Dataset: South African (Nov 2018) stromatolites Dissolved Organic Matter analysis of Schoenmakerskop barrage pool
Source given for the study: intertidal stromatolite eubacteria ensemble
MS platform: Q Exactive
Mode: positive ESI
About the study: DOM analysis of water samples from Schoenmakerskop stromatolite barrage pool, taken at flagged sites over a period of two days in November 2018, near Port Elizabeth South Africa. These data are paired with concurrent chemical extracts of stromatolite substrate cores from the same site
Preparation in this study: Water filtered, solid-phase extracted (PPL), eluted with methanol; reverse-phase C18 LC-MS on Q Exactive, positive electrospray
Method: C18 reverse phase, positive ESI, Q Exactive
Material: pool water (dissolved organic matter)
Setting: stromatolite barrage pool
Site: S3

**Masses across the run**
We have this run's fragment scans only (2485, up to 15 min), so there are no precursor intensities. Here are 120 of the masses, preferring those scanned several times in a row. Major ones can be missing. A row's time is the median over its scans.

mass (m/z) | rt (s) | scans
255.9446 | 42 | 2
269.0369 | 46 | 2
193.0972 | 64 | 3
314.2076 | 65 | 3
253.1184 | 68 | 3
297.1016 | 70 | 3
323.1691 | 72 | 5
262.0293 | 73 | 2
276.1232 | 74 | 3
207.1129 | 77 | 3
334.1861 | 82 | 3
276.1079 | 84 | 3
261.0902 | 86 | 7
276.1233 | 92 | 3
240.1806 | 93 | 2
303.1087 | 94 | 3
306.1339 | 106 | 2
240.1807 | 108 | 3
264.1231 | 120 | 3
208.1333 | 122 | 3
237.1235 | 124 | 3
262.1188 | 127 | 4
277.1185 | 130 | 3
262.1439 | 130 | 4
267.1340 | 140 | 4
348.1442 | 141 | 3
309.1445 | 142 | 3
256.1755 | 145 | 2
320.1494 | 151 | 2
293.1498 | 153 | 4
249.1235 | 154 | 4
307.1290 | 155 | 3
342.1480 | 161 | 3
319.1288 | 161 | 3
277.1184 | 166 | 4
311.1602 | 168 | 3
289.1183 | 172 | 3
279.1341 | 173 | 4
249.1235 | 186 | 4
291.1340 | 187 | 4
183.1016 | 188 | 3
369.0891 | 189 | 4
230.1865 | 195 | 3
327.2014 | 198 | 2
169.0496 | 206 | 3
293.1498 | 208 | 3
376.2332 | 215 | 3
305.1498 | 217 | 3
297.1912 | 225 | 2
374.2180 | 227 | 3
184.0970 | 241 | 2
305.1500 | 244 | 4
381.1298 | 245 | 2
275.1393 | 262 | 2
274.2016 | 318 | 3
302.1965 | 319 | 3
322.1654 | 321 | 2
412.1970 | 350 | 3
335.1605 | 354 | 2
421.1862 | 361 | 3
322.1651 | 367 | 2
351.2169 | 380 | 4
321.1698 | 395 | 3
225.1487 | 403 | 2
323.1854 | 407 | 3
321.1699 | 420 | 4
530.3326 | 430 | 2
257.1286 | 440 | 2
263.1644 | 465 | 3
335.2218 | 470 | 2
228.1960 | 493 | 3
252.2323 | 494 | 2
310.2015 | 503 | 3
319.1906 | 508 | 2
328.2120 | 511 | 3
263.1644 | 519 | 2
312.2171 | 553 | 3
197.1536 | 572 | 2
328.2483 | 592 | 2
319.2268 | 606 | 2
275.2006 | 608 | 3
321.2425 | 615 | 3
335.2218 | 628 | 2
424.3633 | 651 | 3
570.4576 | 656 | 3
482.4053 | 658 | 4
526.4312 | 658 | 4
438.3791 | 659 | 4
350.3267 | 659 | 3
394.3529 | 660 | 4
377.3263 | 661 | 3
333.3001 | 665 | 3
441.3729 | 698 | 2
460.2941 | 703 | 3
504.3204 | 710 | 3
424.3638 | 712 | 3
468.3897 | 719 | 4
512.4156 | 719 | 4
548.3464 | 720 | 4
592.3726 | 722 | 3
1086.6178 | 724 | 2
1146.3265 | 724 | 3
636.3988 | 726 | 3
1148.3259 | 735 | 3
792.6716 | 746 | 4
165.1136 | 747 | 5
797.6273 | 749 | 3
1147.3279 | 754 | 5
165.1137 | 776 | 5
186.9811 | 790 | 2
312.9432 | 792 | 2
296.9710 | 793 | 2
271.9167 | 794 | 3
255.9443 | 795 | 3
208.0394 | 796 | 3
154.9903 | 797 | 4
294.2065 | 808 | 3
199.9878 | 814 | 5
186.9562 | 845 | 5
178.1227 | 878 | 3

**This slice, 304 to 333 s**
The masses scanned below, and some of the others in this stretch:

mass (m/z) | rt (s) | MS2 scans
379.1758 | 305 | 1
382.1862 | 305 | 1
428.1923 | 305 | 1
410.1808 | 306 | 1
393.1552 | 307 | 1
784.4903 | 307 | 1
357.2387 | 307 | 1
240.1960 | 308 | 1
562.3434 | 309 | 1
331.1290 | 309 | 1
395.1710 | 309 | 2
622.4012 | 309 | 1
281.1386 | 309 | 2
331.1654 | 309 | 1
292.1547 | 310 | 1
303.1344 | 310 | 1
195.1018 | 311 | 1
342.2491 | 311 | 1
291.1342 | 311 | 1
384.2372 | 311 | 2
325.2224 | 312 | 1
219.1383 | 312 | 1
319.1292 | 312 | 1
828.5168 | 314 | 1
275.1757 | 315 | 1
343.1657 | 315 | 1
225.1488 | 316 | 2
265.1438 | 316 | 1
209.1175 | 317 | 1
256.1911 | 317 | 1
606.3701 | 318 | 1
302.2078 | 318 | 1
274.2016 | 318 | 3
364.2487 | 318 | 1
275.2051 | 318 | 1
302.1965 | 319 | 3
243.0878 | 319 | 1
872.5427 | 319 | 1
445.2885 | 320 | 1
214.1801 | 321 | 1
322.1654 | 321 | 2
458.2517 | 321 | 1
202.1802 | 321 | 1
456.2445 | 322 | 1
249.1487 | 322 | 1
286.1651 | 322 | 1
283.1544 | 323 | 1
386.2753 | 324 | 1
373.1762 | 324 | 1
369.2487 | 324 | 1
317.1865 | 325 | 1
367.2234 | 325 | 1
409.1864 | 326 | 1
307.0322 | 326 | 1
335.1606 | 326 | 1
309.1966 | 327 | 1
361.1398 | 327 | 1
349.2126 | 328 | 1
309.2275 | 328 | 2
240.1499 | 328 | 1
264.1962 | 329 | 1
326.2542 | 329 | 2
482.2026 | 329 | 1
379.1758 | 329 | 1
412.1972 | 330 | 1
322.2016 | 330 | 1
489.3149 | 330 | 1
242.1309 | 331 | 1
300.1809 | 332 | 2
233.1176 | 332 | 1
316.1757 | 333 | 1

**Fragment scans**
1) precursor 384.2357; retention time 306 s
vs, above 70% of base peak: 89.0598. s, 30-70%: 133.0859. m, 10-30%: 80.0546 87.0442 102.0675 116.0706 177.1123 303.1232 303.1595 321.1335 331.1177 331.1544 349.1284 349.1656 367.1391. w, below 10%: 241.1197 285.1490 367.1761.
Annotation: C18H35NNaO6+; most likely C18H35NO6 as [M+Na]+. No structure assigned. This ion alone may not settle the call. Confidence 0.76.
Peak formulas, by exact mass:
m/z 87.0442 C4H7O2+
m/z 89.0598 C4H9O2+
m/z 116.0706 C5H10NO2+
m/z 177.1123 C8H17O4+

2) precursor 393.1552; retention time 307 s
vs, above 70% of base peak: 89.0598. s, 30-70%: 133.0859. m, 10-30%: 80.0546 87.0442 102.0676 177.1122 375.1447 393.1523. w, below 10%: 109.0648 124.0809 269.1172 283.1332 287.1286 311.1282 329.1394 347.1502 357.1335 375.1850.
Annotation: C20H25O8+; most likely C20H24O8 as [M+H]+. No structure assigned. Confidence 0.89.
Peak formulas, by exact mass:
m/z 87.0442 C4H7O2+
m/z 89.0598 C4H9O2+
m/z 109.0648 C7H9O+
m/z 177.1122 C8H17O4+
m/z 269.1172 C17H17O3+ (loss of C3H8O5)
m/z 283.1332 C18H19O3+ (loss of C2H6O5)
m/z 287.1286 C17H19O4+ (loss of C3H6O4)
m/z 311.1282 C19H19O4+
m/z 357.1335 C20H21O6+ (loss of 2 H2O)
m/z 375.1447 C20H23O7+ (loss of H2O)
m/z 393.1523 C20H25O8+ precursor

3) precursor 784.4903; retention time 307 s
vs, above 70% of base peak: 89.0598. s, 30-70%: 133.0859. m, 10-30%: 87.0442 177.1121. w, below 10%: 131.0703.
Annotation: [M+NH4]+ of C34H70O18, probably HO-PEG17-OH, OCCOCCOCCOCCOCCOCCOCCOCCOCCOCCOCCOCCOCCOCCOCCOCCOCCO. Confidence 0.87. Likely class: Organooxygen compounds.
Peak formulas, by exact mass:
m/z 87.0442 C4H7O2+
m/z 89.0598 C4H9O2+ from *CCOCCO
m/z 131.0703 C6H11O3+
m/z 177.1121 C8H17O4+ from *CCOCCOCCOCCO
Chance of each structure for C34H70O18 [M+NH4]+:
87% HO-PEG17-OH, OCCOCCOCCOCCOCCOCCOCCOCCOCCOCCOCCOCCOCCOCCOCCOCCOCCO
13% none of these

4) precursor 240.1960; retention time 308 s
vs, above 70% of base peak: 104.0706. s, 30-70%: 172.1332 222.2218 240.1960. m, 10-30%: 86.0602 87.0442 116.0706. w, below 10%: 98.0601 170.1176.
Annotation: C14H26NO2+; most likely C14H25NO2 as [M+H]+. No structure assigned. Confidence 0.85.
Peak formulas, by exact mass:
m/z 86.0602 C4H8NO+ (loss of C10H18O)
m/z 87.0442 C4H7O2+ (loss of C10H19N)
m/z 98.0601 C5H8NO+ (loss of C9H18O)
m/z 104.0706 C4H10NO2+ (loss of C10H16)
m/z 116.0706 C5H10NO2+ (loss of C9H16)
m/z 170.1176 C9H16NO2+ (loss of C5H10)
m/z 172.1332 C9H18NO2+ (loss of C5H8)
m/z 240.1960 C14H26NO2+ precursor
Chance of each structure for C14H25NO2 [M+H]+:
14% CC(C)=CCN(CC=C(C)C)CCCC(=O)O (in silico)
86% none of these

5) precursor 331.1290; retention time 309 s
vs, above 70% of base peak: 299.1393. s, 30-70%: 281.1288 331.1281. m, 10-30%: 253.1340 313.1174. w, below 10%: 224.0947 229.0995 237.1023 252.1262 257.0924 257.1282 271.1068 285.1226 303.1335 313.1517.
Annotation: Composition C17H19N2O5+; not identified further. A better scan would help confirm this.

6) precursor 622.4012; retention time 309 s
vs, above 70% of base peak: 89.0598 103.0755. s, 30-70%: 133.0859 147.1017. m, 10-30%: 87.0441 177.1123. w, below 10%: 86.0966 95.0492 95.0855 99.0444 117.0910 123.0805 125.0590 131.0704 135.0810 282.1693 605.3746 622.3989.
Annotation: Tentatively COCCOCCOCCOCCOCCOCCOCCOCCOCCOCCOCCOCCOCCO (C27H56O14, [M+NH4]+). Confidence 0.61. Likely class: Organooxygen compounds.
Peak formulas, by exact mass:
m/z 87.0441 C4H7O2+
m/z 89.0598 C4H9O2+
m/z 95.0492 C6H7O+
m/z 95.0855 C7H11+
m/z 99.0444 C5H7O2+
m/z 103.0755 C5H11O2+
m/z 117.0910 C6H13O2+
m/z 125.0590 C7H9O2+
m/z 131.0704 C6H11O3+
m/z 135.0810 C9H11O+
m/z 147.1017 C7H15O3+
m/z 177.1123 C8H17O4+
m/z 282.1693 C15H24NO4+
m/z 605.3746 C27H57O14+ (loss of NH3)
m/z 622.3989 C27H60NO14+ precursor
Chance of each structure for C27H56O14 [M+NH4]+:
61% COCCOCCOCCOCCOCCOCCOCCOCCOCCOCCOCCOCCOCCO
39% none of these

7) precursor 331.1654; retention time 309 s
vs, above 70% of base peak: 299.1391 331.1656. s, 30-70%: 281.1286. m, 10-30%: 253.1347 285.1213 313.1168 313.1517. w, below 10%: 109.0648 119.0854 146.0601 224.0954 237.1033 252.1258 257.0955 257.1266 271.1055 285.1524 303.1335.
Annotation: C18H23N2O4+; most likely C18H22N2O4 as [M+H]+. No structure assigned. Confidence 0.73.
Peak formulas, by exact mass:
m/z 109.0648 C7H9O+
m/z 119.0854 C9H11+
m/z 146.0601 C9H8NO+ (loss of C9H15NO3)
m/z 281.1286 C17H17N2O2+
m/z 299.1391 C17H19N2O3+ (loss of CH4O)
m/z 303.1335 C16H19N2O4+ (loss of C2H4)
m/z 331.1656 C18H23N2O4+ precursor

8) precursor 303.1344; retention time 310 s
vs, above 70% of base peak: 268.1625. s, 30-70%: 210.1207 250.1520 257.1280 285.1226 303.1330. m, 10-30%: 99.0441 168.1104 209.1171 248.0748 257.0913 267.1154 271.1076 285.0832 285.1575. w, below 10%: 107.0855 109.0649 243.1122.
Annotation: Tentative composition C16H19N2O4+.

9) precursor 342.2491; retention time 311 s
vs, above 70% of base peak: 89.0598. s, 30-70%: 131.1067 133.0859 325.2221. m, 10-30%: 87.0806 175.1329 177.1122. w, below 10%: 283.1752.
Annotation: Tentatively CCCOCCOCCOCCOCCOCCOCCO (C15H32O7, [M+NH4]+). Confidence 0.64. Likely class: Organooxygen compounds.
Peak formulas, by exact mass:
m/z 87.0806 C5H11O+
m/z 89.0598 C4H9O2+
m/z 131.1067 C7H15O2+
m/z 175.1329 C9H19O3+
m/z 177.1122 C8H17O4+
m/z 283.1752 C12H27O7+ (loss of C3H9N)
m/z 325.2221 C15H33O7+ (loss of NH3)
Chance of each structure for C15H32O7 [M+NH4]+:
64% CCCOCCOCCOCCOCCOCCOCCO
36% none of these

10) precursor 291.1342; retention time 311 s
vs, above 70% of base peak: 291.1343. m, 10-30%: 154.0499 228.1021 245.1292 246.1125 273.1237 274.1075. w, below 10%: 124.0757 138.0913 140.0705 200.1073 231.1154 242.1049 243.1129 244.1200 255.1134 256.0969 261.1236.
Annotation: C15H19N2O4+; most likely C15H18N2O4 as [M+H]+. No structure assigned. Confidence 0.81.
Peak formulas, by exact mass:
m/z 124.0757 C7H10NO+ (loss of C8H9NO3)
m/z 138.0913 C8H12NO+ (loss of C7H7NO3)
m/z 140.0705 C7H10NO2+ (loss of C8H9NO2)
m/z 154.0499 C7H8NO3+ (loss of C8H11NO)
m/z 200.1073 C13H14NO+ (loss of C2H5NO3)
m/z 228.1021 C14H14NO2+ (loss of CH5NO2)
m/z 242.1049 C14H14N2O2+•
m/z 243.1129 C14H15N2O2+ (loss of CH4O2)
m/z 244.1200 C14H16N2O2+•
m/z 245.1292 C14H17N2O2+ (loss of CH2O2)
m/z 246.1125 C14H16NO3+ (loss of CH3NO)
m/z 255.1134 C15H15N2O2+ (loss of 2 H2O)
m/z 256.0969 C15H14NO3+ (loss of H2O + NH3)
m/z 261.1236 C14H17N2O3+ (loss of CH2O)
m/z 273.1237 C15H17N2O3+ (loss of H2O)
m/z 274.1075 C15H16NO4+ (loss of NH3)
m/z 291.1343 C15H19N2O4+ precursor

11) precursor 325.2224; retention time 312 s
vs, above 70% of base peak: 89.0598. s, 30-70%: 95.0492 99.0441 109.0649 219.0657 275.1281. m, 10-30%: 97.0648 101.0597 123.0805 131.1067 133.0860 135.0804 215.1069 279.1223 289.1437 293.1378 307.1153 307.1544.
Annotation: Comes out with scan 9, and together they fit one molecule, C15H32O7, as [M+NH4]+ there and [M+H]+ here. So this ion is probably C15H33O7+.
Peak formulas, by exact mass:
m/z 89.0598 C4H9O2+
m/z 95.0492 C6H7O+
m/z 97.0648 C6H9O+
m/z 99.0441 C5H7O2+
m/z 101.0597 C5H9O2+
m/z 109.0649 C7H9O+
m/z 131.1067 C7H15O2+ (loss of C8H18O5)
m/z 135.0804 C9H11O+

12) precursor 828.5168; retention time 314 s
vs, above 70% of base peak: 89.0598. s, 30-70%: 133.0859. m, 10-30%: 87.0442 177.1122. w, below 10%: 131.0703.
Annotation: [M+NH4]+ of C36H74O19, probably OCCOCCOCCOCCOCCOCCOCCOCCOCCOCCOCCOCCOCCOCCOCCOCCOCCOCCO. Confidence 0.70. Likely class: Organooxygen compounds.
Peak formulas, by exact mass:
m/z 87.0442 C4H7O2+
m/z 89.0598 C4H9O2+ from *CCOCCO
m/z 131.0703 C6H11O3+
m/z 177.1122 C8H17O4+ from *CCOCCOCCOCCO
Chance of each structure for C36H74O19 [M+NH4]+:
70% OCCOCCOCCOCCOCCOCCOCCOCCOCCOCCOCCOCCOCCOCCOCCOCCOCCOCCO
30% none of these

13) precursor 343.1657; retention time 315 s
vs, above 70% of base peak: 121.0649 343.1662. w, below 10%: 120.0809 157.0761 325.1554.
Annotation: C19H23N2O4+; most likely C19H22N2O4 as [M+H]+. No structure assigned. Confidence 0.77.
Peak formulas, by exact mass:
m/z 120.0809 C8H10N+
m/z 121.0649 C8H9O+
m/z 157.0761 C10H9N2+ (loss of C9H14O4)
m/z 325.1554 C19H21N2O3+ (loss of H2O)
m/z 343.1662 C19H23N2O4+ precursor

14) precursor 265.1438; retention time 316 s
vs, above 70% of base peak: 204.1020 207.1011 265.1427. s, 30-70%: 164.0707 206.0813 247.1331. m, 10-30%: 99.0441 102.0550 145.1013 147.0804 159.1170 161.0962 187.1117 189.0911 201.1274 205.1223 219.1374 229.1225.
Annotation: C15H21O4+; most likely C15H20O4 as [M+H]+. No structure assigned. Confidence 0.78.
Peak formulas, by exact mass:
m/z 99.0441 C5H7O2+ (loss of C10H14O2)
m/z 145.1013 C11H13+ (loss of C4H8O4)
m/z 147.0804 C10H11O+ (loss of C5H10O3)
m/z 159.1170 C12H15+ (loss of C3H6O4)
m/z 161.0962 C11H13O+ (loss of C4H8O3)
m/z 187.1117 C13H15O+ (loss of C2H6O3)
m/z 189.0911 C12H13O2+ (loss of C3H8O2)
m/z 201.1274 C14H17O+ (loss of CH2O2 + H2O)
m/z 205.1223 C13H17O2+ (loss of C2H4O2)
m/z 207.1011 C12H15O3+ (loss of C3H6O)
m/z 219.1374 C14H19O2+ (loss of CH2O2)
m/z 229.1225 C15H17O2+ (loss of 2 H2O)
m/z 247.1331 C15H19O3+ (loss of H2O)
m/z 265.1427 C15H21O4+ precursor

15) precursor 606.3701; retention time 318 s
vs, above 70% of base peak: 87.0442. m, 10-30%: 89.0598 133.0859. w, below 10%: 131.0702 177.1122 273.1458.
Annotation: C26H56NO14+; most likely C26H52O14 as [M+NH4]+. No structure assigned. Confidence 0.96.
Peak formulas, by exact mass:
m/z 87.0442 C4H7O2+
m/z 89.0598 C4H9O2+
m/z 131.0702 C6H11O3+
m/z 177.1122 C8H17O4+
Chance of each structure for C26H52O14 [M+NH4]+:
23% CC(=O)OCCOCCOCCOCCOCCOCCOCCOCCOCCOCCOCCOCCO (in silico)
77% none of these

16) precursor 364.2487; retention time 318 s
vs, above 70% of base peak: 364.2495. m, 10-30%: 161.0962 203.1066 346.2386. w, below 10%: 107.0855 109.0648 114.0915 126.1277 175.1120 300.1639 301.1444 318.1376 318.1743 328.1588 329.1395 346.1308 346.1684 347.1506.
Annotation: Composition C21H34NO4+; not identified further. Confidence 0.97.
Peak formulas, by exact mass:
m/z 107.0855 C8H11+
m/z 109.0648 C7H9O+
m/z 114.0915 C6H12NO+
m/z 126.1277 C8H16N+
m/z 161.0962 C11H13O+
m/z 175.1120 C12H15O+ (loss of C9H19NO3)
m/z 203.1066 C13H15O2+ (loss of C8H19NO2)
m/z 346.2386 C21H32NO3+ (loss of H2O)
m/z 364.2495 C21H34NO4+ precursor

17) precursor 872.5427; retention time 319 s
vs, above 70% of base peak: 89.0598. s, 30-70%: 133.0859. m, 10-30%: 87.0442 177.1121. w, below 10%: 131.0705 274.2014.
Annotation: [M+NH4]+ of C38H78O20, probably OCCOCCOCCOCCOCCOCCOCCOCCOCCOCCOCCOCCOCCOCCOCCOCCOCCOCCOCCO. Confidence 0.73. Likely class: Organooxygen compounds.
Peak formulas, by exact mass:
m/z 87.0442 C4H7O2+
m/z 89.0598 C4H9O2+ from *CCOCCO
m/z 131.0705 C6H11O3+
m/z 177.1121 C8H17O4+ from *CCOCCOCCOCCO
m/z 274.2014 C14H28NO4+
Chance of each structure for C38H78O20 [M+NH4]+:
73% OCCOCCOCCOCCOCCOCCOCCOCCOCCOCCOCCOCCOCCOCCOCCOCCOCCOCCOCCO
27% none of these

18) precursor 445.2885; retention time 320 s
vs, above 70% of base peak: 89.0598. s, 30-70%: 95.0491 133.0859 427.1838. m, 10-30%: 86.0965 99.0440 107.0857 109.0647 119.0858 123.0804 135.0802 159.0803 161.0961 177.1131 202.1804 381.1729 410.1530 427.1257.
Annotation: Small ions: 135.0802 C9H11O+, 119.0858 C9H11+, 109.0647 C7H9O+, 107.0857 C8H11+, 99.0440 C5H7O2+, 95.0491 C6H7O+, 89.0598 C4H9O2+, 86.0965 C5H12N+. Commonly read as 89.0598 (polyethylene glycol unit), 86.0965 (leucine or isoleucine immonium), though other structures fit.

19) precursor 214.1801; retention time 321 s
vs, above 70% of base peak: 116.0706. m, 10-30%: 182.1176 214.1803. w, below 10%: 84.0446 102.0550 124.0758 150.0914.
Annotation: Tentatively 1-heptan-2-ylpyrrolidine-2-carboxylic acid, CCCCCC(C)N1CCCC1C(=O)O (C12H23NO2, [M+H]+). Confidence 0.56.
Peak formulas, by exact mass:
m/z 84.0446 C4H6NO+ (loss of C8H18O)
m/z 102.0550 C4H8NO2+ (loss of C8H16)
m/z 116.0706 C5H10NO2+ (loss of C7H14)
m/z 214.1803 C12H24NO2+ precursor
Chance of each structure for C12H23NO2 [M+H]+:
56% 1-heptan-2-ylpyrrolidine-2-carboxylic acid, CCCCCC(C)N1CCCC1C(=O)O
44% none of these

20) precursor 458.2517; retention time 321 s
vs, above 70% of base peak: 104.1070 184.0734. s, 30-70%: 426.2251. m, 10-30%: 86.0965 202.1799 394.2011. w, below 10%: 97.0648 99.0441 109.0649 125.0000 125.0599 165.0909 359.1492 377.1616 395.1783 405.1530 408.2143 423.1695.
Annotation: Precursor loses CH4O to 426.2251. Small ions: 125.0599 C7H9O2+, 104.1070 C5H14NO+, 99.0441 C5H7O2+, 86.0965 C5H12N+. Commonly read as 104.1070 (choline), though other structures fit. Tentative formulas, best first: C19H41NO9P+, score 0.18.

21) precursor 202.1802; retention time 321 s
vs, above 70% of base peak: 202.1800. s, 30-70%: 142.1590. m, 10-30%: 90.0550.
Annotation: C11H24NO2+; most likely C11H23NO2 as [M+H]+. No structure assigned. Confidence 0.97. Likely class: Carboxylic acids and derivatives.
Peak formulas, by exact mass:
m/z 90.0550 C3H8NO2+ (loss of C8H16)
m/z 142.1590 C9H20N+ (loss of C2H4O2)
m/z 202.1800 C11H24NO2+ precursor

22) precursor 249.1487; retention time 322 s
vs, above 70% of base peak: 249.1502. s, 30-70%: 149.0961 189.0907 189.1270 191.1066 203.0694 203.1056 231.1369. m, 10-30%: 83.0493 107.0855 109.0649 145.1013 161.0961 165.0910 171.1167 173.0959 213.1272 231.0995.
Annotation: Precursor loses H2O to 231.1369, 2 H2O to 213.1272, C2H6O to 203.1056, C2H4O2 to 189.1270. Small ions: 171.1167 C13H15+, 165.0910 C10H13O2+, 149.0961 C10H13O+, 145.1013 C11H13+, 109.0649 C7H9O+, 107.0855 C8H11+, 83.0493 C5H7O+.

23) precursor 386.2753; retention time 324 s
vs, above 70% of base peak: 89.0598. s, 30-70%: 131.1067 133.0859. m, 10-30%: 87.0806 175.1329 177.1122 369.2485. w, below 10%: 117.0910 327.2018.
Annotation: Tentatively CCCOCCOCCOCCOCCOCCOCCOCCO (C17H36O8, [M+NH4]+). Confidence 0.63. Likely class: Organooxygen compounds.
Peak formulas, by exact mass:
m/z 87.0806 C5H11O+
m/z 89.0598 C4H9O2+
m/z 117.0910 C6H13O2+
m/z 131.1067 C7H15O2+
m/z 175.1329 C9H19O3+
m/z 177.1122 C8H17O4+
m/z 327.2018 C14H31O8+ (loss of C3H9N)
m/z 369.2485 C17H37O8+ (loss of NH3)
Chance of each structure for C17H36O8 [M+NH4]+:
63% CCCOCCOCCOCCOCCOCCOCCOCCO
6% CC(C)OCCOCCOCCOCCOCCOCCOCCO
31% none of these

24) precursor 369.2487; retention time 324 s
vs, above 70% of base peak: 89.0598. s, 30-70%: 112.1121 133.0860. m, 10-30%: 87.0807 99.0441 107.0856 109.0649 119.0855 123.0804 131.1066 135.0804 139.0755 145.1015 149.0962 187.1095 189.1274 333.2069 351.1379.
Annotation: Appears at about the same time as scan 23, and together they fit one molecule, C17H36O8, as [M+NH4]+ there and [M+H]+ here. Going by this scan only: Tentative composition C18H33N4O4+. A better scan would help confirm this. Confidence 0.76.
Peak formulas, by exact mass:
m/z 87.0807 C5H11O+
m/z 99.0441 C5H7O2+
m/z 107.0856 C8H11+
m/z 109.0649 C7H9O+
m/z 112.1121 C7H14N+
m/z 119.0855 C9H11+
m/z 131.1066 C7H15O2+
m/z 135.0804 C9H11O+
m/z 139.0755 C8H11O2+
m/z 145.1015 C11H13+
m/z 149.0962 C10H13O+
m/z 187.1095 C11H13N3+•
m/z 189.1274 C13H17O+ (loss of C5H16N4O3)

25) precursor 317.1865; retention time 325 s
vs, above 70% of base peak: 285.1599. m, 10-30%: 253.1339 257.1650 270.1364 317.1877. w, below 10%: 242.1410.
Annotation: Tentatively Amquinate, CCCc1cc2c(O)c(C(=O)OC)cnc2cc1N(CC)CC or a related isomer (C18H24N2O3, [M+H]+). Confidence 0.52.
Peak formulas, by exact mass:
m/z 253.1339 C16H17N2O+
m/z 257.1650 C16H21N2O+ (loss of C2H4O2)
m/z 270.1364 C16H18N2O2+•
m/z 285.1599 C17H21N2O2+ (loss of CH4O)
m/z 317.1877 C18H25N2O3+ precursor
Chance of each structure for C18H24N2O3 [M+H]+:
19% Amquinate, CCCc1cc2c(O)c(C(=O)OC)cnc2cc1N(CC)CC
8% CCC1=C(C)C(=O)NC1=Cc1[nH]c(C)c(C)c1CCC(=O)OC
73% none of these

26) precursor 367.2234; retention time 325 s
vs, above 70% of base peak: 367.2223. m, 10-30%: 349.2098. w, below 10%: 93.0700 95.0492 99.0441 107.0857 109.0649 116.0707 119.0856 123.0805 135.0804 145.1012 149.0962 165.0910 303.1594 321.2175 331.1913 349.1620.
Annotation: Composition C19H31N2O5+; not identified further. Confidence 0.97. Likely class: Carboxylic acids and derivatives. A better scan would help confirm this.
Peak formulas, by exact mass:
m/z 93.0700 C7H9+
m/z 95.0492 C6H7O+
m/z 99.0441 C5H7O2+
m/z 107.0857 C8H11+
m/z 109.0649 C7H9O+
m/z 116.0707 C5H10NO2+
m/z 119.0856 C9H11+
m/z 135.0804 C9H11O+
m/z 145.1012 C11H13+
m/z 149.0962 C10H13O+
m/z 165.0910 C10H13O2+
m/z 303.1594 C18H23O4+
m/z 321.2175 C18H29N2O3+ (loss of CH2O2)
m/z 367.2223 C19H31N2O5+ precursor

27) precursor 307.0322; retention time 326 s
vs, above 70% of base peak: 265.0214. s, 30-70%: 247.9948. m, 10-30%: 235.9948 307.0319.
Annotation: Tentative composition C12H11N4O2S2+. Confidence 0.54.
Peak formulas, by exact mass:
m/z 235.9948 C9H6N3OS2+ (loss of C3H5NO)
m/z 247.9948 C10H6N3OS2+ (loss of C2H5NO)
m/z 265.0214 C10H9N4OS2+ (loss of C2H2O)
m/z 307.0319 C12H11N4O2S2+ precursor

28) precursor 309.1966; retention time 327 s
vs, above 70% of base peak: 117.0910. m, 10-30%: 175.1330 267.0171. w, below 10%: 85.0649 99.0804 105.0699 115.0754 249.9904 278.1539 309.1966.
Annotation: Small ions: 99.0804 C6H11O+.

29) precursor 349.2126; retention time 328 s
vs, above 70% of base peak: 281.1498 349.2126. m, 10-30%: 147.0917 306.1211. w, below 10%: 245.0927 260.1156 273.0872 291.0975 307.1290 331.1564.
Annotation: Composition C19H29N2O4+; not identified further. A better scan would help confirm this. Confidence 0.97.
Peak formulas, by exact mass:
m/z 147.0917 C9H11N2+
m/z 281.1498 C14H21N2O4+ (loss of C5H8)
m/z 349.2126 C19H29N2O4+ precursor

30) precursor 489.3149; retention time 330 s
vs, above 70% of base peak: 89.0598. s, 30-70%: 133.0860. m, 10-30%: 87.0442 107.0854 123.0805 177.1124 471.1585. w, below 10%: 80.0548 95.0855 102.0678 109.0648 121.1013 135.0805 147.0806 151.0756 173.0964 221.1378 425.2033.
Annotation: Tentative composition C29H46O4P+. This spectrum alone may not be enough to confirm it.

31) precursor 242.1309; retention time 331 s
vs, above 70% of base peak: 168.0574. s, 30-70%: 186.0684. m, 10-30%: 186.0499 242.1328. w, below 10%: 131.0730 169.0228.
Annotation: Tentatively threo-Dihydrobupropion, CC(NC(C)(C)C)C(O)c1cccc(Cl)c1 (C13H20ClNO, [M+H]+). Confidence 0.69.
Peak formulas, by exact mass:
m/z 168.0574 C9H11ClN+ (loss of C4H10O)
m/z 186.0684 C9H13ClNO+ (loss of C4H8)
m/z 242.1328 C13H21ClNO+ precursor
Chance of each structure for C13H20ClNO [M+H]+:
69% threo-Dihydrobupropion, CC(NC(C)(C)C)C(O)c1cccc(Cl)c1
31% none of these

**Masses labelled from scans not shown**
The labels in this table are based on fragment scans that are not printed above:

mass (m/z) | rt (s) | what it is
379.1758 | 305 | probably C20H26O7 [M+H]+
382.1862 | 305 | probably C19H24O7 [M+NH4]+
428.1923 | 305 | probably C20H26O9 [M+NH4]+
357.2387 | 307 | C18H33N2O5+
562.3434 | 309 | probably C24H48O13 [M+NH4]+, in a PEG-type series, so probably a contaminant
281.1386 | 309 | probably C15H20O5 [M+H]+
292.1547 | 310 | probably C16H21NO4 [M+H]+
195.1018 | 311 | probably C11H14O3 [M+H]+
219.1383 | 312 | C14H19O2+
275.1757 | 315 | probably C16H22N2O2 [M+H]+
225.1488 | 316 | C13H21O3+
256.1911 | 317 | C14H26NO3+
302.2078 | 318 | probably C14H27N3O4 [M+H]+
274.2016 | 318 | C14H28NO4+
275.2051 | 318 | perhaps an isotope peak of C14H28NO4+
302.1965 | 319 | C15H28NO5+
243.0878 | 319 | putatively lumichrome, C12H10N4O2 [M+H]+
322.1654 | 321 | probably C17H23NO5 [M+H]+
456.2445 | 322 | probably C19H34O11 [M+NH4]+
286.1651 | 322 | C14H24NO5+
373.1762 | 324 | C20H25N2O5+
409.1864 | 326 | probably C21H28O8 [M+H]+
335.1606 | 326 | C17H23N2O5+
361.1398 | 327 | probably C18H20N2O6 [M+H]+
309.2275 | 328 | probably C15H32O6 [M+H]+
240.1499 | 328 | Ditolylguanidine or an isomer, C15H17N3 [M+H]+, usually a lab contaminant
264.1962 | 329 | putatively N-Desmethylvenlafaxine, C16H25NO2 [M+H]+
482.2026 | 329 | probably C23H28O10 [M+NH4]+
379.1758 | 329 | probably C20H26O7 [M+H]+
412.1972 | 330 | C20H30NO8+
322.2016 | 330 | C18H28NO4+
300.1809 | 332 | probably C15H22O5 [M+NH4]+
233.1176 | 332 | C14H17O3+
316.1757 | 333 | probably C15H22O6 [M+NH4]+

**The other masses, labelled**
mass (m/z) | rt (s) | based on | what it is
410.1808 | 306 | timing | probably [M+NH4]+ of the molecule that gives 393.1552 (C20H24O8)
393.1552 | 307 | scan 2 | probably C20H24O8 [M+H]+
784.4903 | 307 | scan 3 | likely HO-PEG17-OH, C34H70O18 [M+NH4]+, usually a lab contaminant
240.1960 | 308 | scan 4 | probably C14H25NO2 [M+H]+
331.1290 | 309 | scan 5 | probably C17H19N2O5+
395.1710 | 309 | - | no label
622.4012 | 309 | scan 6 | tentatively COCCOCCOCCOCCOCCOCCOCCOCCOCCOCCOCCOCCOCCO, C27H56O14 [M+NH4]+, usually a lab contaminant
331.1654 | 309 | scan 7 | probably C18H22N2O4 [M+H]+
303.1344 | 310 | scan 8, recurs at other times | tentatively C16H19N2O4+ (perhaps background, or a peak's tail)
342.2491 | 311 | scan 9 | tentatively CCCOCCOCCOCCOCCOCCOCCO, C15H32O7 [M+NH4]+, usually a lab contaminant
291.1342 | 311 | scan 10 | probably C15H18N2O4 [M+H]+
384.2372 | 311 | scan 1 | probably C18H35NO6 [M+Na]+
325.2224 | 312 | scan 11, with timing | probably [M+H]+ of the molecule that gives 342.2491 (tentatively CCCOCCOCCOCCOCCOCCOCCO), usually a lab contaminant
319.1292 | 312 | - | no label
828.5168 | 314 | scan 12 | likely OCCOCCOCCOCCOCCOCCOCCOCCOCCOCCOCCOCCOCCOCCOCCOCCOCCOCCO, C36H74O19 [M+NH4]+, usually a lab contaminant
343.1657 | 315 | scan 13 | probably C19H22N2O4 [M+H]+
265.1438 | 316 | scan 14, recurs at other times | probably C15H20O4 [M+H]+ (perhaps background, or a peak's tail)
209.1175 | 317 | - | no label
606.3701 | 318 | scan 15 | probably C26H52O14 [M+NH4]+, in a PEG-type series, so probably a contaminant
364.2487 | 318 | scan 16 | C21H34NO4+
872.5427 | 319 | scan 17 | likely OCCOCCOCCOCCOCCOCCOCCOCCOCCOCCOCCOCCOCCOCCOCCOCCOCCOCCOCCO, C38H78O20 [M+NH4]+, usually a lab contaminant
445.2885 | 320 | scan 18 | no label
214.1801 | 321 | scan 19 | tentatively 1-heptan-2-ylpyrrolidine-2-carboxylic acid, C12H23NO2 [M+H]+
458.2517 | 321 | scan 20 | no label
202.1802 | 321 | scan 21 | probably C11H23NO2 [M+H]+
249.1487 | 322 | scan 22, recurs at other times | no label (perhaps background, or a peak's tail)
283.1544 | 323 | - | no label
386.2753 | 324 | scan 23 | tentatively CCCOCCOCCOCCOCCOCCOCCOCCO, C17H36O8 [M+NH4]+, usually a lab contaminant
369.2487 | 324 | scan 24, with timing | tentatively C18H33N4O4+, though it may just be [M+H]+ of the molecule that gives 386.2753 (tentatively CCCOCCOCCOCCOCCOCCOCCOCCO), usually a lab contaminant
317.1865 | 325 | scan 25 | tentatively Amquinate or an isomer, C18H24N2O3 [M+H]+
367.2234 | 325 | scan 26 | probably C19H31N2O5+
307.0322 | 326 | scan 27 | tentatively C12H11N4O2S2+
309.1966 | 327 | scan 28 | no label
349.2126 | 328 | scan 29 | probably C19H29N2O4+
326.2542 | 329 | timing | probably [M+NH4]+ of the molecule that gives 309.2275 (C15H32O6)
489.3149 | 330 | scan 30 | tentatively C29H46O4P+
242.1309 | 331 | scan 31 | tentatively threo-Dihydrobupropion, C13H20ClNO [M+H]+

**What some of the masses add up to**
- At 307 s, 2 masses probably come from one molecule, C20H24O8: 393.1552 [M+H]+ and 410.1808 [M+NH4]+.
- At 311 s, 2 masses probably come from one molecule, tentatively CCCOCCOCCOCCOCCOCCOCCO (C15H32O7), usually a lab contaminant: 342.2491 [M+NH4]+ and 325.2224 [M+H]+.
- At 328 s, 2 masses probably come from one molecule, C15H32O6: 309.2275 [M+H]+ and 326.2542 [M+NH4]+.